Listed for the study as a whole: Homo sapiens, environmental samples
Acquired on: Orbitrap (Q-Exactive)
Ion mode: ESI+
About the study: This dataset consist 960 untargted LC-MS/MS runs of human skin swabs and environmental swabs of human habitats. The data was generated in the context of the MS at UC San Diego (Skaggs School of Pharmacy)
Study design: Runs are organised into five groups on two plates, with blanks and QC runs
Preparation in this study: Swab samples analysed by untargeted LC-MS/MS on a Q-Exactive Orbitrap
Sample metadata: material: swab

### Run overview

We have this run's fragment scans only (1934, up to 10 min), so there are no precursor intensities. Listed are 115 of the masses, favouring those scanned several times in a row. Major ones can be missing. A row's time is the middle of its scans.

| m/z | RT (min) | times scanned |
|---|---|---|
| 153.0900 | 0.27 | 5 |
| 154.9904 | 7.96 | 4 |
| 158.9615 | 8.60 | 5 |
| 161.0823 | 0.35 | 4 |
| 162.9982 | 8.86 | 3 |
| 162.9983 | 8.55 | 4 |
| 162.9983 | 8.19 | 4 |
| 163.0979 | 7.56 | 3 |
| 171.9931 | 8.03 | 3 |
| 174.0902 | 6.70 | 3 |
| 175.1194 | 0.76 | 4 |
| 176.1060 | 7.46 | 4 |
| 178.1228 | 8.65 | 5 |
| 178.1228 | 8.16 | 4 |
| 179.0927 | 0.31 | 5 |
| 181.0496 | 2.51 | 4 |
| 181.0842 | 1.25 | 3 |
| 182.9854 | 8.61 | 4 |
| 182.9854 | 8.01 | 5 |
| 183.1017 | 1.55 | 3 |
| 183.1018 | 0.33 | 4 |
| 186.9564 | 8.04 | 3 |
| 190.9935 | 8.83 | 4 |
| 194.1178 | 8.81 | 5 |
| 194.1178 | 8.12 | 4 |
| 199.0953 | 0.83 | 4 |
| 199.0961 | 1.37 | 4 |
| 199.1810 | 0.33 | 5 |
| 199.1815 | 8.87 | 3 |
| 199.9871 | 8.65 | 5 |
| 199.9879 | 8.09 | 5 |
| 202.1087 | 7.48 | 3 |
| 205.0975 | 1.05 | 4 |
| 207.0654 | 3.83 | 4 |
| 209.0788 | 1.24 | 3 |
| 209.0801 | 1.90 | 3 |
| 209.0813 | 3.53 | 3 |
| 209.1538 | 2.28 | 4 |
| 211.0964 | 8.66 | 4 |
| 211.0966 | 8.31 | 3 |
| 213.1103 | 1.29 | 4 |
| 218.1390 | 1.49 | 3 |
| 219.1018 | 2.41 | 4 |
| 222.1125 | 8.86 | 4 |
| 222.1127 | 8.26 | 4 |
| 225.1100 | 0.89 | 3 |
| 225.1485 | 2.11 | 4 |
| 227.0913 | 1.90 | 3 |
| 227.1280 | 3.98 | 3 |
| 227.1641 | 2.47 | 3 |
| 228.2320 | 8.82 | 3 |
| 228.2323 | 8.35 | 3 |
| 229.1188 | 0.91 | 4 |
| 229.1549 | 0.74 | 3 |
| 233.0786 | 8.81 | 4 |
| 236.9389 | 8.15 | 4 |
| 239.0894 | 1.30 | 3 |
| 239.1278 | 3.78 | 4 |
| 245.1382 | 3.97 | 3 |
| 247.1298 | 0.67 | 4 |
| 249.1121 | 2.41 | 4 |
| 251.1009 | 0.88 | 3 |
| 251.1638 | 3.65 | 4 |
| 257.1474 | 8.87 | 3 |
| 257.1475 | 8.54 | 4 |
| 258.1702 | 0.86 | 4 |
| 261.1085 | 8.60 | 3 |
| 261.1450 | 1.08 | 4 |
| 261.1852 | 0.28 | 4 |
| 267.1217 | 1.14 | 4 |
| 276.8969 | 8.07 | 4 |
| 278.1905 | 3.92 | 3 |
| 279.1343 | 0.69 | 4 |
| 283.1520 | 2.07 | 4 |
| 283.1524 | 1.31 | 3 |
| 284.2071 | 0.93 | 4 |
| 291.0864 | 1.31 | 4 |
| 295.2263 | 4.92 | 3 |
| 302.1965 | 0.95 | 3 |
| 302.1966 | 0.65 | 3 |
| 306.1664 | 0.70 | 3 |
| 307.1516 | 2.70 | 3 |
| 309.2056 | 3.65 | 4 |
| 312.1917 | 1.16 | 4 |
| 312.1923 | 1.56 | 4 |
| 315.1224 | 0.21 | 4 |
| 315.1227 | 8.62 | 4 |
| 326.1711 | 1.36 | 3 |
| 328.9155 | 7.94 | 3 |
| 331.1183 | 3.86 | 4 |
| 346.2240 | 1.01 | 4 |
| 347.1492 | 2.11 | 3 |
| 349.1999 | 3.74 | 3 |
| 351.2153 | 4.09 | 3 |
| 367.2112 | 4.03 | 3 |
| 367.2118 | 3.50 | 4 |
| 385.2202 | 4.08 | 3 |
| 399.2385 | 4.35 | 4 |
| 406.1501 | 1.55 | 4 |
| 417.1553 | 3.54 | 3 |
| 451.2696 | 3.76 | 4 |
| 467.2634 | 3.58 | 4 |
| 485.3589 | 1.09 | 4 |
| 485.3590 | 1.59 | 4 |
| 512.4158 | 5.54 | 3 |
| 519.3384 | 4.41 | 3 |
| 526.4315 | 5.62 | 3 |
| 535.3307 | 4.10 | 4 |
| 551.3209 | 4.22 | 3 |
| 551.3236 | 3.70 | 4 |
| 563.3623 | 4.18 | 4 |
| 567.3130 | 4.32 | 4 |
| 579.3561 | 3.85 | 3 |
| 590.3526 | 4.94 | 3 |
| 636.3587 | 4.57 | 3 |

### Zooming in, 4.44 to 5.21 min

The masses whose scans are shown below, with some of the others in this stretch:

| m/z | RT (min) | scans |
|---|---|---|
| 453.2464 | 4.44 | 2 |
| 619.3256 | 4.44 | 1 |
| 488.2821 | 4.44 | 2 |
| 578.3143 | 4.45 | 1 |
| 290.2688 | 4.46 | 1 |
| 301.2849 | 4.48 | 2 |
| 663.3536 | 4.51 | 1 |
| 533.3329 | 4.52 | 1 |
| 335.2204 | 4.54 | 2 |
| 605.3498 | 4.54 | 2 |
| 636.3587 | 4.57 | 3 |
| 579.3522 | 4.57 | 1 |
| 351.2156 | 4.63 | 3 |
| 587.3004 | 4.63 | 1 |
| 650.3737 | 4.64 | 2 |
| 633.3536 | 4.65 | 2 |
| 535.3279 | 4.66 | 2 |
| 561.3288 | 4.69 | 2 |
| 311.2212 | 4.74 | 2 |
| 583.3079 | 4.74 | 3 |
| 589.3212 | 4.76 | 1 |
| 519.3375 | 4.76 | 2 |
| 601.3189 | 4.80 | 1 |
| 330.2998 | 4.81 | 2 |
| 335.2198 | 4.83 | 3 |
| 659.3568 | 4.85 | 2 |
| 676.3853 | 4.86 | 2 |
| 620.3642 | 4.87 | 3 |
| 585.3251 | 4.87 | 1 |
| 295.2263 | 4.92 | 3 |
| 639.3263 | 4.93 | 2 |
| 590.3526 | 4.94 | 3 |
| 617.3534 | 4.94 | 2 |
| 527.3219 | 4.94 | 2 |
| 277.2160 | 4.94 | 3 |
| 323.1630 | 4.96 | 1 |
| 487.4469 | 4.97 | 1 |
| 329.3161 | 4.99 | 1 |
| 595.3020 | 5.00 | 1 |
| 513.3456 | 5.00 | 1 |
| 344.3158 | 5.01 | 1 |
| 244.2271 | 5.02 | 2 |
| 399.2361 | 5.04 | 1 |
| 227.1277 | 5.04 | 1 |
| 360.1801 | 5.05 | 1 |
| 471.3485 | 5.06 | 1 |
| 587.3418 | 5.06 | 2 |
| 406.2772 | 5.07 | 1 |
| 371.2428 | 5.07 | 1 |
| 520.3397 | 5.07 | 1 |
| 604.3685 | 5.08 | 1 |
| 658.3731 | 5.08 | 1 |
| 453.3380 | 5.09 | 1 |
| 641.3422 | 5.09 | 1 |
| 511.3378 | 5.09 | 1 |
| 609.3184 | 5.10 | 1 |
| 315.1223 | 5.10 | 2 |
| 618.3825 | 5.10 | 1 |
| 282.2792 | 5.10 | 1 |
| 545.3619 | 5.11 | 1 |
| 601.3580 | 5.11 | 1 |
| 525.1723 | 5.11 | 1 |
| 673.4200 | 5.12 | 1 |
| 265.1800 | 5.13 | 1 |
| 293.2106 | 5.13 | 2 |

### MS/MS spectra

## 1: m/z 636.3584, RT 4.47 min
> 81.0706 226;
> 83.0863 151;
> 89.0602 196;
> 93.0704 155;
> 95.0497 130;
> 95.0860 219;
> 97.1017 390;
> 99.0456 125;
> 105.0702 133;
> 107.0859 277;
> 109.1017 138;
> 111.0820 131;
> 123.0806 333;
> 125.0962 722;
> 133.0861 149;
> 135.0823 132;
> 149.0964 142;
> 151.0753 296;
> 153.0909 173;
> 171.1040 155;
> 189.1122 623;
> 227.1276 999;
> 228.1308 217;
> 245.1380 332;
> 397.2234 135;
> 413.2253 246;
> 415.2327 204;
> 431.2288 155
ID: Ion formula probably C30H54NO13+. This scan alone may not settle the call.
Fragment ions: 81.0706 C6H9+; 83.0863 C6H11+; 89.0602 C4H9O2+; 93.0704 C7H9+; 95.0497 C6H7O+; 95.0860 C7H11+; 97.1017 C7H13+; 105.0702 C8H9+; 107.0859 C8H11+; 109.1017 C8H13+; 133.0861 C6H13O3+; 149.0964 C10H13O+; 151.0753 C9H11O2+; 153.0909 C9H13O2+; 171.1040 C12H13N+•; 189.1122 C9H17O4+; 227.1276 C12H19O4+; 245.1380 C12H21O5+; 397.2234 C21H33O7+; 415.2327 C21H35O8+; 431.2288 C21H35O9+

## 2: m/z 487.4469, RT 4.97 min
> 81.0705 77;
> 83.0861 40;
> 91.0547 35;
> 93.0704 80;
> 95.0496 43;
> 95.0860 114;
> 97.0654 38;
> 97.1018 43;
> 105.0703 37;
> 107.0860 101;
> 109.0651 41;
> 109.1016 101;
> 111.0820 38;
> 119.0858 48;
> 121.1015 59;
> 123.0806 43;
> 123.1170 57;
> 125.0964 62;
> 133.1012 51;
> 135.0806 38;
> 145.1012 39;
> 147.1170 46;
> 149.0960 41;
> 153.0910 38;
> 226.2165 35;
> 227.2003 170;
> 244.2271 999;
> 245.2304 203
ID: Composition C28H59N2O4+; not identified further.
Fragment ions: 81.0705 C6H9+; 83.0861 C6H11+; 93.0704 C7H9+; 95.0496 C6H7O+; 95.0860 C7H11+; 97.1018 C7H13+; 107.0860 C8H11+; 109.0651 C7H9O+; 109.1016 C8H13+; 119.0858 C9H11+; 123.1170 C9H15+; 133.1012 C10H13+; 147.1170 C11H15+; 149.0960 C10H13O+; 227.2003 C14H27O2+; 244.2271 C14H30NO2+

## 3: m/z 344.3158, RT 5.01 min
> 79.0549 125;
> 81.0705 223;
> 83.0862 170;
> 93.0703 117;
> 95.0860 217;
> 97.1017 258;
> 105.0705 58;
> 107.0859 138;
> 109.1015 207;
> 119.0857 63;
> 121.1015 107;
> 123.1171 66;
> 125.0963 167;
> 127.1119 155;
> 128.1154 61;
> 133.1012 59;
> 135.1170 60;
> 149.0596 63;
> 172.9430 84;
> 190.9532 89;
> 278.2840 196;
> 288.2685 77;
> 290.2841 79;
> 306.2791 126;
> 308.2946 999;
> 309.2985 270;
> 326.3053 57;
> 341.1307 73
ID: C20H42NO3+; most likely C20H41NO3 as [M+H]+. No structure assigned.
Fragment ions: 79.0549 C6H7+; 81.0705 C6H9+; 83.0862 C6H11+; 93.0703 C7H9+; 95.0860 C7H11+; 97.1017 C7H13+; 105.0705 C8H9+; 107.0859 C8H11+; 109.1015 C8H13+; 119.0857 C9H11+; 123.1171 C9H15+; 127.1119 C8H15O+; 133.1012 C10H13+; 135.1170 C10H15+; 278.2840 C19H36N+; 290.2841 C20H36N+ (3 H2O lost); 308.2946 C20H38NO+ (2 H2O lost); 326.3053 C20H40NO2+ (H2O lost)

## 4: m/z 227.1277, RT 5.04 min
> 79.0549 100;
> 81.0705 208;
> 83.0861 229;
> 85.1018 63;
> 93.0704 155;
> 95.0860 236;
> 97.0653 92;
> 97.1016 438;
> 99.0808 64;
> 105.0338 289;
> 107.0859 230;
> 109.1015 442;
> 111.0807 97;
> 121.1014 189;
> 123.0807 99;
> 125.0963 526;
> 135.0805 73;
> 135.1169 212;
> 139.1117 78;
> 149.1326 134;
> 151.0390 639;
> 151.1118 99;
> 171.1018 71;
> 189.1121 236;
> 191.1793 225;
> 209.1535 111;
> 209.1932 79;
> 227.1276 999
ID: Composition C12H19O4+; not identified further. May be an in-source fragment.
Fragment ions: 79.0549 C6H7+ (C6H12O4 lost); 81.0705 C6H9+ (C6H10O4 lost); 83.0861 C6H11+ (C6H8O4 lost); 85.1018 C6H13+ (C6H6O4 lost); 93.0704 C7H9+ (C5H10O4 lost); 95.0860 C7H11+ (C5H8O4 lost); 97.0653 C6H9O+ (C6H10O3 lost); 97.1016 C7H13+ (C5H6O4 lost); 99.0808 C6H11O+ (C6H8O3 lost); 105.0338 C7H5O+; 107.0859 C8H11+ (C4H8O4 lost); 109.1015 C8H13+ (C4H6O4 lost); 111.0807 C7H11O+ (C5H8O3 lost); 135.1169 C10H15+ (C2H4O4 lost); 139.1117 C9H15O+ (C3H4O3 lost); 149.1326 C11H17+ (CH2O4 lost); 151.1118 C10H15O+ (C2H4O3 lost); 171.1018 C9H15O3+ (C3H4O lost); 189.1121 C9H17O4+ (C3H2 lost); 227.1276 C12H19O4+ precursor

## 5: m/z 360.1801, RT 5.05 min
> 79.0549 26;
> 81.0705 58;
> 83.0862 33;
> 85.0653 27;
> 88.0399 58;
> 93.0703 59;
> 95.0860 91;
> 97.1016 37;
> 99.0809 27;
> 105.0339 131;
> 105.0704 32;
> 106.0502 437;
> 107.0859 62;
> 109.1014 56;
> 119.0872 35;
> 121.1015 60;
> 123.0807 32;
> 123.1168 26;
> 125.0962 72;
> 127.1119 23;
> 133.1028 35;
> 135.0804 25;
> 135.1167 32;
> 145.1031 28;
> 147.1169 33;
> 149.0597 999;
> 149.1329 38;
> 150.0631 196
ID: Ion formula probably C20H26NO5+. This scan alone may not settle the call.
Fragment ions: 81.0705 C6H9+; 93.0703 C7H9+; 95.0860 C7H11+; 105.0339 C7H5O+; 107.0859 C8H11+; 109.1014 C8H13+; 149.0597 C9H9O2+

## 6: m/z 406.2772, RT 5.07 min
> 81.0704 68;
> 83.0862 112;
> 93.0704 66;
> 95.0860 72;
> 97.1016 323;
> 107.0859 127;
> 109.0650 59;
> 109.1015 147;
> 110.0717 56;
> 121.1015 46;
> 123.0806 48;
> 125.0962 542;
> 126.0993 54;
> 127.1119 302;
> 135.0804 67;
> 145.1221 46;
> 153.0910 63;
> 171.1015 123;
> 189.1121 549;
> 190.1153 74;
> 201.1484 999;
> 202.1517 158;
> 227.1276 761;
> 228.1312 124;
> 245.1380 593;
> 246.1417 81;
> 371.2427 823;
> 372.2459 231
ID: Ion formula probably C20H40NO7+.
Fragment ions: 81.0704 C6H9+; 83.0862 C6H11+; 93.0704 C7H9+; 95.0860 C7H11+; 97.1016 C7H13+; 107.0859 C8H11+; 109.0650 C7H9O+; 109.1015 C8H13+; 127.1119 C8H15O+; 145.1221 C8H17O2+; 153.0910 C9H13O2+; 171.1015 C9H15O3+; 189.1121 C9H17O4+; 201.1484 C11H21O3+; 245.1380 C12H21O5+ (C8H19NO2 lost); 371.2427 C20H35O6+ (H2O + NH3 lost)

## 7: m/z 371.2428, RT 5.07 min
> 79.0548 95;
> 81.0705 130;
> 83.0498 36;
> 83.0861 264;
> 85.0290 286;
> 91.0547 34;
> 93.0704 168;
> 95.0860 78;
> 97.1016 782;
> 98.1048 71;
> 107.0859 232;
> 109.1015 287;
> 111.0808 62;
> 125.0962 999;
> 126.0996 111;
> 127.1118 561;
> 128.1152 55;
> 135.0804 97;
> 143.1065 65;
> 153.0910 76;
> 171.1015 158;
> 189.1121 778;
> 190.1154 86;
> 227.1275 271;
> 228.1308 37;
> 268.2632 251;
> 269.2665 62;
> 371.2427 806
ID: C20H35O6+; most likely C20H34O6 as [M+H]+. No structure assigned.
Fragment ions: 79.0548 C6H7+; 81.0705 C6H9+; 83.0861 C6H11+; 85.0290 C4H5O2+; 93.0704 C7H9+; 95.0860 C7H11+; 97.1016 C7H13+; 107.0859 C8H11+; 109.1015 C8H13+; 111.0808 C7H11O+; 127.1118 C8H15O+; 143.1065 C8H15O2+; 153.0910 C9H13O2+; 171.1015 C9H15O3+; 189.1121 C9H17O4+ (C11H18O2 lost); 227.1275 C12H19O4+ (C8H16O2 lost); 371.2427 C20H35O6+ precursor

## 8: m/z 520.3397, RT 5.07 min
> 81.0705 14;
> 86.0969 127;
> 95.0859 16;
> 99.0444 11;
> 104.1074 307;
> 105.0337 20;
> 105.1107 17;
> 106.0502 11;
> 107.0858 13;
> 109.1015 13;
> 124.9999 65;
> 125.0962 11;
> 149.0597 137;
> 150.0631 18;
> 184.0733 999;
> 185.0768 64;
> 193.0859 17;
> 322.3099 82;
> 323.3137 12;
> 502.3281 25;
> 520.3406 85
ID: Lipid: LPC 18:2 (C26H50NO7P, [M+H]+).
Fragment ions: 86.0969 C5H12N+; 104.1074 C5H14NO+; 124.9999 C2H6O4P+; 149.0597 C9H9O2+; 184.0733 C5H15NO4P+; 322.3099 C21H40NO+ (C5H11O6P lost); 520.3406 C26H51NO7P+ precursor

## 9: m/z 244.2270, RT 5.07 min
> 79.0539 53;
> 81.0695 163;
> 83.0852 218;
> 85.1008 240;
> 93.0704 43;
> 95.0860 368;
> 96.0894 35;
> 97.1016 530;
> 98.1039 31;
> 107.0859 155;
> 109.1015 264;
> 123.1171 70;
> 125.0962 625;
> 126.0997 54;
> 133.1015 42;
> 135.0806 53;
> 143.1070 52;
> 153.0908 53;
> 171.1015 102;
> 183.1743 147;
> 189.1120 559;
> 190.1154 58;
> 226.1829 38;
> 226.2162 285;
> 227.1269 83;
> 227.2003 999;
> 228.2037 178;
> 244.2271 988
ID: Tentatively N-lauroylethanolamine, CCCCCCCCCCCC(=O)NCCO or a related isomer (C14H29NO2, [M+H]+).
Fragment ions: 79.0539 C6H7+; 81.0695 C6H9+; 83.0852 C6H11+ (C8H19NO2 lost); 85.1008 C6H13+ (C8H17NO2 lost); 93.0704 C7H9+; 95.0860 C7H11+; 97.1016 C7H13+ (C7H17NO2 lost); 107.0859 C8H11+; 109.1015 C8H13+; 123.1171 C9H15+; 133.1015 C10H13+; 143.1070 C8H15O2+ (C6H15N lost); 183.1743 C12H23O+ (C2H7NO lost); 226.2162 C14H28NO+ (H2O lost); 227.2003 C14H27O2+ (NH3 lost); 244.2271 C14H30NO2+ precursor

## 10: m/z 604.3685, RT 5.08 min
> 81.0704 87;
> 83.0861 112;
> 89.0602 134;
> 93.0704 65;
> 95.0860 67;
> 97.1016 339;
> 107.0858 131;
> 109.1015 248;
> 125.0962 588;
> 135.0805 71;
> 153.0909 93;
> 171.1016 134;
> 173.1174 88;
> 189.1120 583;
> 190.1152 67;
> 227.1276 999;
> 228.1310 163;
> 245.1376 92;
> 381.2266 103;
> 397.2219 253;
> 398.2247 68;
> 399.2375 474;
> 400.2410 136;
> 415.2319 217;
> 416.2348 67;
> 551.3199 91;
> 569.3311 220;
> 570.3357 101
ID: Ion formula probably C30H54NO11+.
Fragment ions: 81.0704 C6H9+; 83.0861 C6H11+; 89.0602 C4H9O2+; 93.0704 C7H9+; 95.0860 C7H11+; 97.1016 C7H13+; 107.0858 C8H11+; 109.1015 C8H13+; 153.0909 C9H13O2+; 171.1016 C9H15O3+; 173.1174 C9H17O3+; 189.1120 C9H17O4+; 227.1276 C12H19O4+; 245.1376 C12H21O5+; 381.2266 C21H33O6+; 397.2219 C21H33O7+; 399.2375 C21H35O7+; 415.2319 C21H35O8+ (C9H19NO3 lost); 551.3199 C30H47O9+ (2 H2O + NH3 lost); 569.3311 C30H49O10+ (H2O + NH3 lost)

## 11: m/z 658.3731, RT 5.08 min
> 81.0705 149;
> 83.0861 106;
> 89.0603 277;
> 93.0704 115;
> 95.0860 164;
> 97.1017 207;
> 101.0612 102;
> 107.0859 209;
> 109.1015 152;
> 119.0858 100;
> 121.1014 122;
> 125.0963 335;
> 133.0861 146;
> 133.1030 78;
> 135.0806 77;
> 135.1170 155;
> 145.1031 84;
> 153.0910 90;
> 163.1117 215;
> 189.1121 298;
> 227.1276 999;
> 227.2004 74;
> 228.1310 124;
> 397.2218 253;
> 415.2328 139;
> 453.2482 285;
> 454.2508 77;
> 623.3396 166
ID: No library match. No confident formula. Low-mass fragments fit 135.1170 C10H15+, 133.0861 C6H13O3+, 119.0858 C9H11+, 109.1015 C8H13+, 107.0859 C8H11+, 97.1017 C7H13+, 95.0860 C7H11+, 93.0704 C7H9+, 89.0603 C4H9O2+, 83.0861 C6H11+, 81.0705 C6H9+. Commonly read as 89.0603 (polyethylene glycol unit), though other structures fit.

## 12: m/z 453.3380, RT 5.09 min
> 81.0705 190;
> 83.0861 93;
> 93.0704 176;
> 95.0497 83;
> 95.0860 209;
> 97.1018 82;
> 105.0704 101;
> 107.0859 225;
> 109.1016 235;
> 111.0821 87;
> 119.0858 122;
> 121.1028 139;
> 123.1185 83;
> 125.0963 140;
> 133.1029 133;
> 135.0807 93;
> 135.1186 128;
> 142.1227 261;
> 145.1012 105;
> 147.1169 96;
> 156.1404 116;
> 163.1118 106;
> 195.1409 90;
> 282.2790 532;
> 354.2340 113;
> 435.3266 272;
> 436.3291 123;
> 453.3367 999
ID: Composition C30H45O3+; not identified further.
Fragment ions: 81.0705 C6H9+; 83.0861 C6H11+; 93.0704 C7H9+; 95.0497 C6H7O+; 95.0860 C7H11+; 97.1018 C7H13+; 105.0704 C8H9+; 107.0859 C8H11+; 109.1016 C8H13+; 119.0858 C9H11+; 145.1012 C11H13+; 147.1169 C11H15+; 163.1118 C11H15O+; 435.3266 C30H43O2+ (H2O lost); 453.3367 C30H45O3+ precursor

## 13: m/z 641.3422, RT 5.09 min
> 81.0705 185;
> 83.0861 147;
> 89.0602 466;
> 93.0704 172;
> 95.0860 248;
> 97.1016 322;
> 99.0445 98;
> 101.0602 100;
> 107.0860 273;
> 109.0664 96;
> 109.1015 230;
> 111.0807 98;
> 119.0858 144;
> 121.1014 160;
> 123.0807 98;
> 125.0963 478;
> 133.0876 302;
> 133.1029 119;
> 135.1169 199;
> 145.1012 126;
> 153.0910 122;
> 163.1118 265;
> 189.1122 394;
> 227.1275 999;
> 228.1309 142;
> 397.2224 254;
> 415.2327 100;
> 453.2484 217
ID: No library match. No confident formula. Low-mass fragments fit 145.1012 C11H13+, 135.1169 C10H15+, 119.0858 C9H11+, 111.0807 C7H11O+, 109.1015 C8H13+, 107.0860 C8H11+, 101.0602 C5H9O2+, 99.0445 C5H7O2+, 97.1016 C7H13+, 95.0860 C7H11+, 93.0704 C7H9+, 89.0602 C4H9O2+, 83.0861 C6H11+, 81.0705 C6H9+. Commonly read as 89.0602 (polyethylene glycol unit), though other structures fit.

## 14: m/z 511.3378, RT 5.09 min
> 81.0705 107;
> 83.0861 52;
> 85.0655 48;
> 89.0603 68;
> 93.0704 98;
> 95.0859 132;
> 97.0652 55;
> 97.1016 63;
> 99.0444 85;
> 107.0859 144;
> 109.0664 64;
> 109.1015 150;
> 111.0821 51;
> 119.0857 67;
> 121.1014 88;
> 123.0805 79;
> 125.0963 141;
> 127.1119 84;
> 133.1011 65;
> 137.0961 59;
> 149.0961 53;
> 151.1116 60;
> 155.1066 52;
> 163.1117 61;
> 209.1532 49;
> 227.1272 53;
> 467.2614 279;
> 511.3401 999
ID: Ion formula probably C30H48NaO5+.
Fragment ions: 81.0705 C6H9+; 83.0861 C6H11+; 85.0655 C5H9O+; 93.0704 C7H9+; 95.0859 C7H11+; 97.0652 C6H9O+; 97.1016 C7H13+; 99.0444 C5H7O2+; 107.0859 C8H11+; 109.1015 C8H13+; 119.0857 C9H11+; 127.1119 C8H15O+; 133.1011 C10H13+; 137.0961 C9H13O+; 149.0961 C10H13O+; 151.1116 C10H15O+; 155.1066 C9H15O2+; 163.1117 C11H15O+; 209.1532 C13H21O2+; 227.1272 C12H19O4+; 511.3401 C30H48NaO5+ precursor

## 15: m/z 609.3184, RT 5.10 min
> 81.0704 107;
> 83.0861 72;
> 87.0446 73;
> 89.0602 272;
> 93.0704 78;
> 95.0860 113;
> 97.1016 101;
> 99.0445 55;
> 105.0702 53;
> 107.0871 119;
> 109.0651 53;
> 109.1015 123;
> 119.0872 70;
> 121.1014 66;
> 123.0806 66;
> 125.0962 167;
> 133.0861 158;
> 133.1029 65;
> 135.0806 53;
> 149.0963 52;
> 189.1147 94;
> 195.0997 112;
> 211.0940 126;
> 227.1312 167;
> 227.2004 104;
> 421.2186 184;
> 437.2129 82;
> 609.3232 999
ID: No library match. No confident formula. Low-mass fragments fit 149.0963 C10H13O+, 133.0861 C6H13O3+, 109.1015 C8H13+, 109.0651 C7H9O+, 105.0702 C8H9+, 99.0445 C5H7O2+, 97.1016 C7H13+, 95.0860 C7H11+, 93.0704 C7H9+, 89.0602 C4H9O2+, 87.0446 C4H7O2+, 83.0861 C6H11+, 81.0704 C6H9+. Commonly read as 133.0861 (polyethylene glycol unit), 89.0602 (polyethylene glycol unit), though other structures fit.

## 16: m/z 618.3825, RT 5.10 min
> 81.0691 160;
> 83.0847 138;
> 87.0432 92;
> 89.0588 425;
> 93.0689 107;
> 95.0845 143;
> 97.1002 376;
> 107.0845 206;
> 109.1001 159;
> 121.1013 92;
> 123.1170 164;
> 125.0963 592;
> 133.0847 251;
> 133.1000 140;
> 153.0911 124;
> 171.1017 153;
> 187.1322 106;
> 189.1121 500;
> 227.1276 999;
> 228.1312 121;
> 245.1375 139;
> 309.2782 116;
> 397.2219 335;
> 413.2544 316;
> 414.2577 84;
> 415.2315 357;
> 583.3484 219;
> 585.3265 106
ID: Ion formula probably C31H56NO11+.
Fragment ions: 81.0691 C6H9+; 83.0847 C6H11+; 87.0432 C4H7O2+; 89.0588 C4H9O2+; 123.1170 C9H15+; 153.0911 C9H13O2+; 171.1017 C9H15O3+; 187.1322 C10H19O3+; 189.1121 C9H17O4+; 227.1276 C12H19O4+; 245.1375 C12H21O5+; 309.2782 C20H37O2+; 397.2219 C21H33O7+; 413.2544 C22H37O7+; 415.2315 C21H35O8+; 583.3484 C31H51O10+ (H2O + NH3 lost)

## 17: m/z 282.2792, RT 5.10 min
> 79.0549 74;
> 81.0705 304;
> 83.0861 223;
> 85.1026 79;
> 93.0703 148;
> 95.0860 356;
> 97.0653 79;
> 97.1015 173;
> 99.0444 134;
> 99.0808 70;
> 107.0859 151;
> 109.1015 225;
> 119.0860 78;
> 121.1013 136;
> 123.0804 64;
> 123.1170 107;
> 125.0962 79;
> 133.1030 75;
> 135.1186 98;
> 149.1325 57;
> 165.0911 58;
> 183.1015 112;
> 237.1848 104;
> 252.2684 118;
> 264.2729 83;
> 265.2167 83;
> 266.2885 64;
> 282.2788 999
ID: Composition C18H36NO+; not identified further.
Fragment ions: 79.0549 C6H7+; 81.0705 C6H9+; 83.0861 C6H11+ (C12H25NO lost); 93.0703 C7H9+; 95.0860 C7H11+ (C11H25NO lost); 97.0653 C6H9O+ (C12H27N lost); 97.1015 C7H13+ (C11H23NO lost); 99.0808 C6H11O+ (C12H25N lost); 107.0859 C8H11+; 109.1015 C8H13+ (C10H23NO lost); 119.0860 C9H11+; 123.1170 C9H15+ (C9H21NO lost); 149.1325 C11H17+; 252.2684 C17H34N+ (CH2O lost); 282.2788 C18H36NO+ precursor

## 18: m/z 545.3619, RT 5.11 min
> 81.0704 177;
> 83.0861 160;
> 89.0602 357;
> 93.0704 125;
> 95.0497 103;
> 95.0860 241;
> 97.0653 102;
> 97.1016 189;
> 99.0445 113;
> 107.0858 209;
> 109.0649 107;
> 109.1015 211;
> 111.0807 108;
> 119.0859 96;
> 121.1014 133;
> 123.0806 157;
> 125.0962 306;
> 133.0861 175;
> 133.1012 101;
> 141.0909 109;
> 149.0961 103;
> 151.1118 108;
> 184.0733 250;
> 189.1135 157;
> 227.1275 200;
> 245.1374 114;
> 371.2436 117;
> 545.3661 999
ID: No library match. Tentative formulas, best first: C28H53N2O6S+ 0.54. Assuming C28H53N2O6S+: assigned product ions: 371.2436 C20H35O6+, 227.1275 C12H19O4+, 151.1118 C10H15O+, 149.0961 C10H13O+, 141.0909 C8H13O2+, 133.1012 C10H13+, 119.0859 C9H11+, 111.0807 C7H11O+, 109.1015 C8H13+, 109.0649 C7H9O+, 107.0858 C8H11+, 99.0445 C5H7O2+, 97.1016 C7H13+, 97.0653 C6H9O+, 95.0860 C7H11+, 95.0497 C6H7O+, 93.0704 C7H9+, 83.0861 C6H11+, 81.0704 C6H9+.

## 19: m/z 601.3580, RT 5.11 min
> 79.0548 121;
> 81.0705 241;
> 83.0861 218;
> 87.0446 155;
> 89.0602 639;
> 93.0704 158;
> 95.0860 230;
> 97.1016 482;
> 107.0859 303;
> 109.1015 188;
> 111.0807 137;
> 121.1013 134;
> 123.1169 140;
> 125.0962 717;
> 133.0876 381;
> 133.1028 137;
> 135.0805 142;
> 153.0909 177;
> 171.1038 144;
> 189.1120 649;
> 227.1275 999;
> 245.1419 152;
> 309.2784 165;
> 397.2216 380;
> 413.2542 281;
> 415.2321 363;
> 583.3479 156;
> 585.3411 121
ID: Composition C31H53O11+; not identified further. This ion alone may not settle the call.
Fragment ions: 79.0548 C6H7+; 81.0705 C6H9+; 83.0861 C6H11+; 87.0446 C4H7O2+; 89.0602 C4H9O2+; 93.0704 C7H9+; 95.0860 C7H11+; 97.1016 C7H13+; 107.0859 C8H11+; 109.1015 C8H13+; 111.0807 C7H11O+; 123.1169 C9H15+; 153.0909 C9H13O2+; 189.1120 C9H17O4+; 227.1275 C12H19O4+; 309.2784 C20H37O2+; 397.2216 C21H33O7+; 413.2542 C22H37O7+ (C9H16O4 lost); 415.2321 C21H35O8+ (C10H18O3 lost); 583.3479 C31H51O10+ (H2O lost)

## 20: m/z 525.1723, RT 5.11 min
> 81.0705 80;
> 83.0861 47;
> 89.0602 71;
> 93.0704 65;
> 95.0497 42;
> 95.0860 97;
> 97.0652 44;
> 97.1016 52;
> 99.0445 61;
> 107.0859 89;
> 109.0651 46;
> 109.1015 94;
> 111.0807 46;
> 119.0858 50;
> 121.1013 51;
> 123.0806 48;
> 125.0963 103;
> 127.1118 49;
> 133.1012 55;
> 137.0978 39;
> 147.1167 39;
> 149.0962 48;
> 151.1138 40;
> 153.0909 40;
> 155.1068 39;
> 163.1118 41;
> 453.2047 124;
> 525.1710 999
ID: C26H30NaO10+; most likely C26H30O10 as [M+Na]+. No structure assigned. This ion alone may not settle the call.
Fragment ions: 81.0705 C6H9+; 83.0861 C6H11+; 89.0602 C4H9O2+; 93.0704 C7H9+; 95.0497 C6H7O+; 95.0860 C7H11+; 97.0652 C6H9O+; 97.1016 C7H13+; 99.0445 C5H7O2+; 107.0859 C8H11+; 109.0651 C7H9O+; 109.1015 C8H13+; 111.0807 C7H11O+; 119.0858 C9H11+; 127.1118 C8H15O+; 133.1012 C10H13+; 147.1167 C11H15+; 149.0962 C10H13O+; 153.0909 C9H13O2+; 155.1068 C9H15O2+; 163.1118 C11H15O+; 525.1710 C26H30NaO10+ precursor

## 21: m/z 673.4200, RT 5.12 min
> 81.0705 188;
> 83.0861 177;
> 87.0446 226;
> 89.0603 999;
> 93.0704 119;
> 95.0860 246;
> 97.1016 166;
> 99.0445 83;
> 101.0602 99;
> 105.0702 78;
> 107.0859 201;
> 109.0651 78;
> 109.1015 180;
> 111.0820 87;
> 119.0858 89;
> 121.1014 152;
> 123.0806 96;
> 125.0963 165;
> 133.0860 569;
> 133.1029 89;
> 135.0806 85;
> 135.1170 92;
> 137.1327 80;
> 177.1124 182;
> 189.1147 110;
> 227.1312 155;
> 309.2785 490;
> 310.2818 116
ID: Ion formula probably C31H62NO14+. What was isolated is the M+1 isotope of that ion.

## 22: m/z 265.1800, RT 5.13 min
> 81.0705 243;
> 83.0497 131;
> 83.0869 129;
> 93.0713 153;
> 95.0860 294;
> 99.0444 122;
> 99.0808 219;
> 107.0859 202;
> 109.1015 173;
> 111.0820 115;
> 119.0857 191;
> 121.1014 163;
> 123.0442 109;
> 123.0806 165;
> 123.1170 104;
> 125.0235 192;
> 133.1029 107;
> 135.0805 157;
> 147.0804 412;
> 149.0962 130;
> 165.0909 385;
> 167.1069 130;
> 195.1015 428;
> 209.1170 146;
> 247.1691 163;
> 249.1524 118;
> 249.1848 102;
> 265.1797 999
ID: Composition C16H25O3+; not identified further.
Fragment ions: 81.0705 C6H9+ (C10H16O3 lost); 83.0497 C5H7O+ (C11H18O2 lost); 95.0860 C7H11+ (C9H14O3 lost); 99.0444 C5H7O2+ (C11H18O lost); 99.0808 C6H11O+ (C10H14O2 lost); 107.0859 C8H11+ (C8H14O3 lost); 109.1015 C8H13+ (C8H12O3 lost); 119.0857 C9H11+ (C7H14O3 lost); 123.0442 C7H7O2+ (C9H18O lost); 123.1170 C9H15+ (C7H10O3 lost); 125.0235 C6H5O3+ (C10H20 lost); 147.0804 C10H11O+ (C6H14O2 lost); 149.0962 C10H13O+ (C6H12O2 lost); 165.0909 C10H13O2+ (C6H12O lost); 167.1069 C10H15O2+ (C6H10O lost); 195.1015 C11H15O3+ (C5H10 lost); 209.1170 C12H17O3+ (C4H8 lost); 247.1691 C16H23O2+ (H2O lost); 265.1797 C16H25O3+ precursor

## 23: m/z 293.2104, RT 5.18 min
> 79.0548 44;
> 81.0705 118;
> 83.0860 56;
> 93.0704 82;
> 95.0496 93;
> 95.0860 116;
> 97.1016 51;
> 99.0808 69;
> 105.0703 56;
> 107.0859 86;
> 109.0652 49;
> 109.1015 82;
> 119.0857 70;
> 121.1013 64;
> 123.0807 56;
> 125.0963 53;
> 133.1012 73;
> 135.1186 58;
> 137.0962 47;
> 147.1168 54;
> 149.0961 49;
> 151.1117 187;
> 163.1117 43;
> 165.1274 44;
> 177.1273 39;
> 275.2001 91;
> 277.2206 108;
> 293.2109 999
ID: Composition C18H29O3+; not identified further. Likely class: Fatty Acyls.
Fragment ions: 79.0548 C6H7+; 81.0705 C6H9+; 83.0860 C6H11+; 93.0704 C7H9+; 95.0496 C6H7O+ (C12H22O2 lost); 95.0860 C7H11+ (C11H18O3 lost); 97.1016 C7H13+ (C11H16O3 lost); 99.0808 C6H11O+ (C12H18O2 lost); 105.0703 C8H9+ (C10H20O3 lost); 107.0859 C8H11+ (C10H18O3 lost); 109.0652 C7H9O+ (C11H20O2 lost); 109.1015 C8H13+ (C10H16O3 lost); 119.0857 C9H11+ (C9H18O3 lost); 133.1012 C10H13+ (C8H16O3 lost); 137.0962 C9H13O+ (C9H16O2 lost); 147.1168 C11H15+ (C7H14O3 lost); 149.0961 C10H13O+ (C8H16O2 lost); 151.1117 C10H15O+ (C8H14O2 lost); 163.1117 C11H15O+ (C7H14O2 lost); 165.1274 C11H17O+ (C7H12O2 lost); 177.1273 C12H17O+ (C6H12O2 lost); 275.2001 C18H27O2+ (H2O lost); 293.2109 C18H29O3+ precursor

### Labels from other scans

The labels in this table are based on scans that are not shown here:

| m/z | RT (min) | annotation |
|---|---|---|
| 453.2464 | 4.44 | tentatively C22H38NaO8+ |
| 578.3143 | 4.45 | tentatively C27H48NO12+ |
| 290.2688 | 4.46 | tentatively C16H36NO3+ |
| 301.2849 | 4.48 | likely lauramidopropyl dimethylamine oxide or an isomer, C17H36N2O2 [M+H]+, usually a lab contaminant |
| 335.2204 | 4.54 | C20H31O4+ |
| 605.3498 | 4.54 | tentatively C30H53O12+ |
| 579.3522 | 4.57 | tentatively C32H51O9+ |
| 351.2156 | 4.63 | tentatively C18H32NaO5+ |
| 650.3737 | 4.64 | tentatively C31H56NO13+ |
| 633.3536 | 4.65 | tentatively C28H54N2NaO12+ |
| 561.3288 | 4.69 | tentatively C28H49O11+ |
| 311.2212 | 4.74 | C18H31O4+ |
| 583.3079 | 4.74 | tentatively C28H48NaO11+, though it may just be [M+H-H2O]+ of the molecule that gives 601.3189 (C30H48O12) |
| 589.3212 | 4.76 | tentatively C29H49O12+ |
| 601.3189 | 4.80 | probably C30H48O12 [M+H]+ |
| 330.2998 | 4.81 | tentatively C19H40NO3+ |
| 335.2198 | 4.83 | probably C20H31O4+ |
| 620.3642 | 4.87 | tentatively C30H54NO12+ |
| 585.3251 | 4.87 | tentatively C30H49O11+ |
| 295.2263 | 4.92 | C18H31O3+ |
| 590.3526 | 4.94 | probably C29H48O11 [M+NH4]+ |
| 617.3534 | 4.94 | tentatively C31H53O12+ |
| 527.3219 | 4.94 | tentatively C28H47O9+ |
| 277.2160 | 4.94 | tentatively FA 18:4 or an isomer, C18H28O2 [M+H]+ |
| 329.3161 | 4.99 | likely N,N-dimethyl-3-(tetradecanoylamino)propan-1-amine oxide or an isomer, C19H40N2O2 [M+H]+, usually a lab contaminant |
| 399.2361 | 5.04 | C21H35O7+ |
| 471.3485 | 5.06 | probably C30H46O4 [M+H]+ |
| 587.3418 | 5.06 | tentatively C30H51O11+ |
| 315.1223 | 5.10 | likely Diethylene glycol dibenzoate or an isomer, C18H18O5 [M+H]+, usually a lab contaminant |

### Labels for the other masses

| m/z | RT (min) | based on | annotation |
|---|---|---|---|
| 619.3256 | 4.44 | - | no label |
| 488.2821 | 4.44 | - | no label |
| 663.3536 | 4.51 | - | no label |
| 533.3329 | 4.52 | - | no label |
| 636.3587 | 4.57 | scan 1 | tentatively C30H54NO13+ |
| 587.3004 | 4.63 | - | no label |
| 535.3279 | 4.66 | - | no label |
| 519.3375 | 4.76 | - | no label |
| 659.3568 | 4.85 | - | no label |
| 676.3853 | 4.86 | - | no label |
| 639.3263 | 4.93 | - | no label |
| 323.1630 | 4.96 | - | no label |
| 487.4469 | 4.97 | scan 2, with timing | probably [2M+H]+ of the molecule that gives 244.2271 (tentatively N-lauroylethanolamine or an isomer) |
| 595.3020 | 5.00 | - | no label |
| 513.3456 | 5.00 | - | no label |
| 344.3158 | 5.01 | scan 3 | probably C20H41NO3 [M+H]+ |
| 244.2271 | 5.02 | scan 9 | tentatively N-lauroylethanolamine or an isomer, C14H29NO2 [M+H]+ |
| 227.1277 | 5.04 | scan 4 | C12H19O4+ |
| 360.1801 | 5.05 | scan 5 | tentatively C20H26NO5+ |
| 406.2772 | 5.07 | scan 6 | tentatively C20H40NO7+ |
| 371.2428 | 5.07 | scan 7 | probably C20H34O6 [M+H]+ |
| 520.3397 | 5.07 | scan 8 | LPC 18:2, C26H50NO7P [M+H]+ |
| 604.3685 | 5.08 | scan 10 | tentatively C30H54NO11+ |
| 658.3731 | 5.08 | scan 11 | no label |
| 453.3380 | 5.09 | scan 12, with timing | probably [M+H-H2O]+ of the molecule that gives 471.3485 (C30H46O4) |
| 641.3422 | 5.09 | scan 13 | no label |
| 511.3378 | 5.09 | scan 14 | tentatively C30H48NaO5+ |
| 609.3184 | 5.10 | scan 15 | no label |
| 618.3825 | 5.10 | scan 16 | tentatively C31H56NO11+ |
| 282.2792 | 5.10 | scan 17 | C18H36NO+ |
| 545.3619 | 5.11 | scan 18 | no label |
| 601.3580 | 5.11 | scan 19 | probably C31H53O11+ |
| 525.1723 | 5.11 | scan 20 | probably C26H30O10 [M+Na]+ |
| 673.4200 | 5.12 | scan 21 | perhaps an isotope peak of C31H62NO14+ |
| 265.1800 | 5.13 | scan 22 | C16H25O3+ |
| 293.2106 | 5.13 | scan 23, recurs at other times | C18H29O3+ (perhaps background, or a peak's tail) |

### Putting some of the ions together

- At 5.02 min, 2 masses probably come from one molecule, tentatively N-lauroylethanolamine or an isomer (C14H29NO2): 244.2271 [M+H]+ and 487.4469 [2M+H]+.
- At 5.06 min, 2 masses probably come from one molecule, C30H46O4: 471.3485 [M+H]+ and 453.3380 [M+H-H2O]+.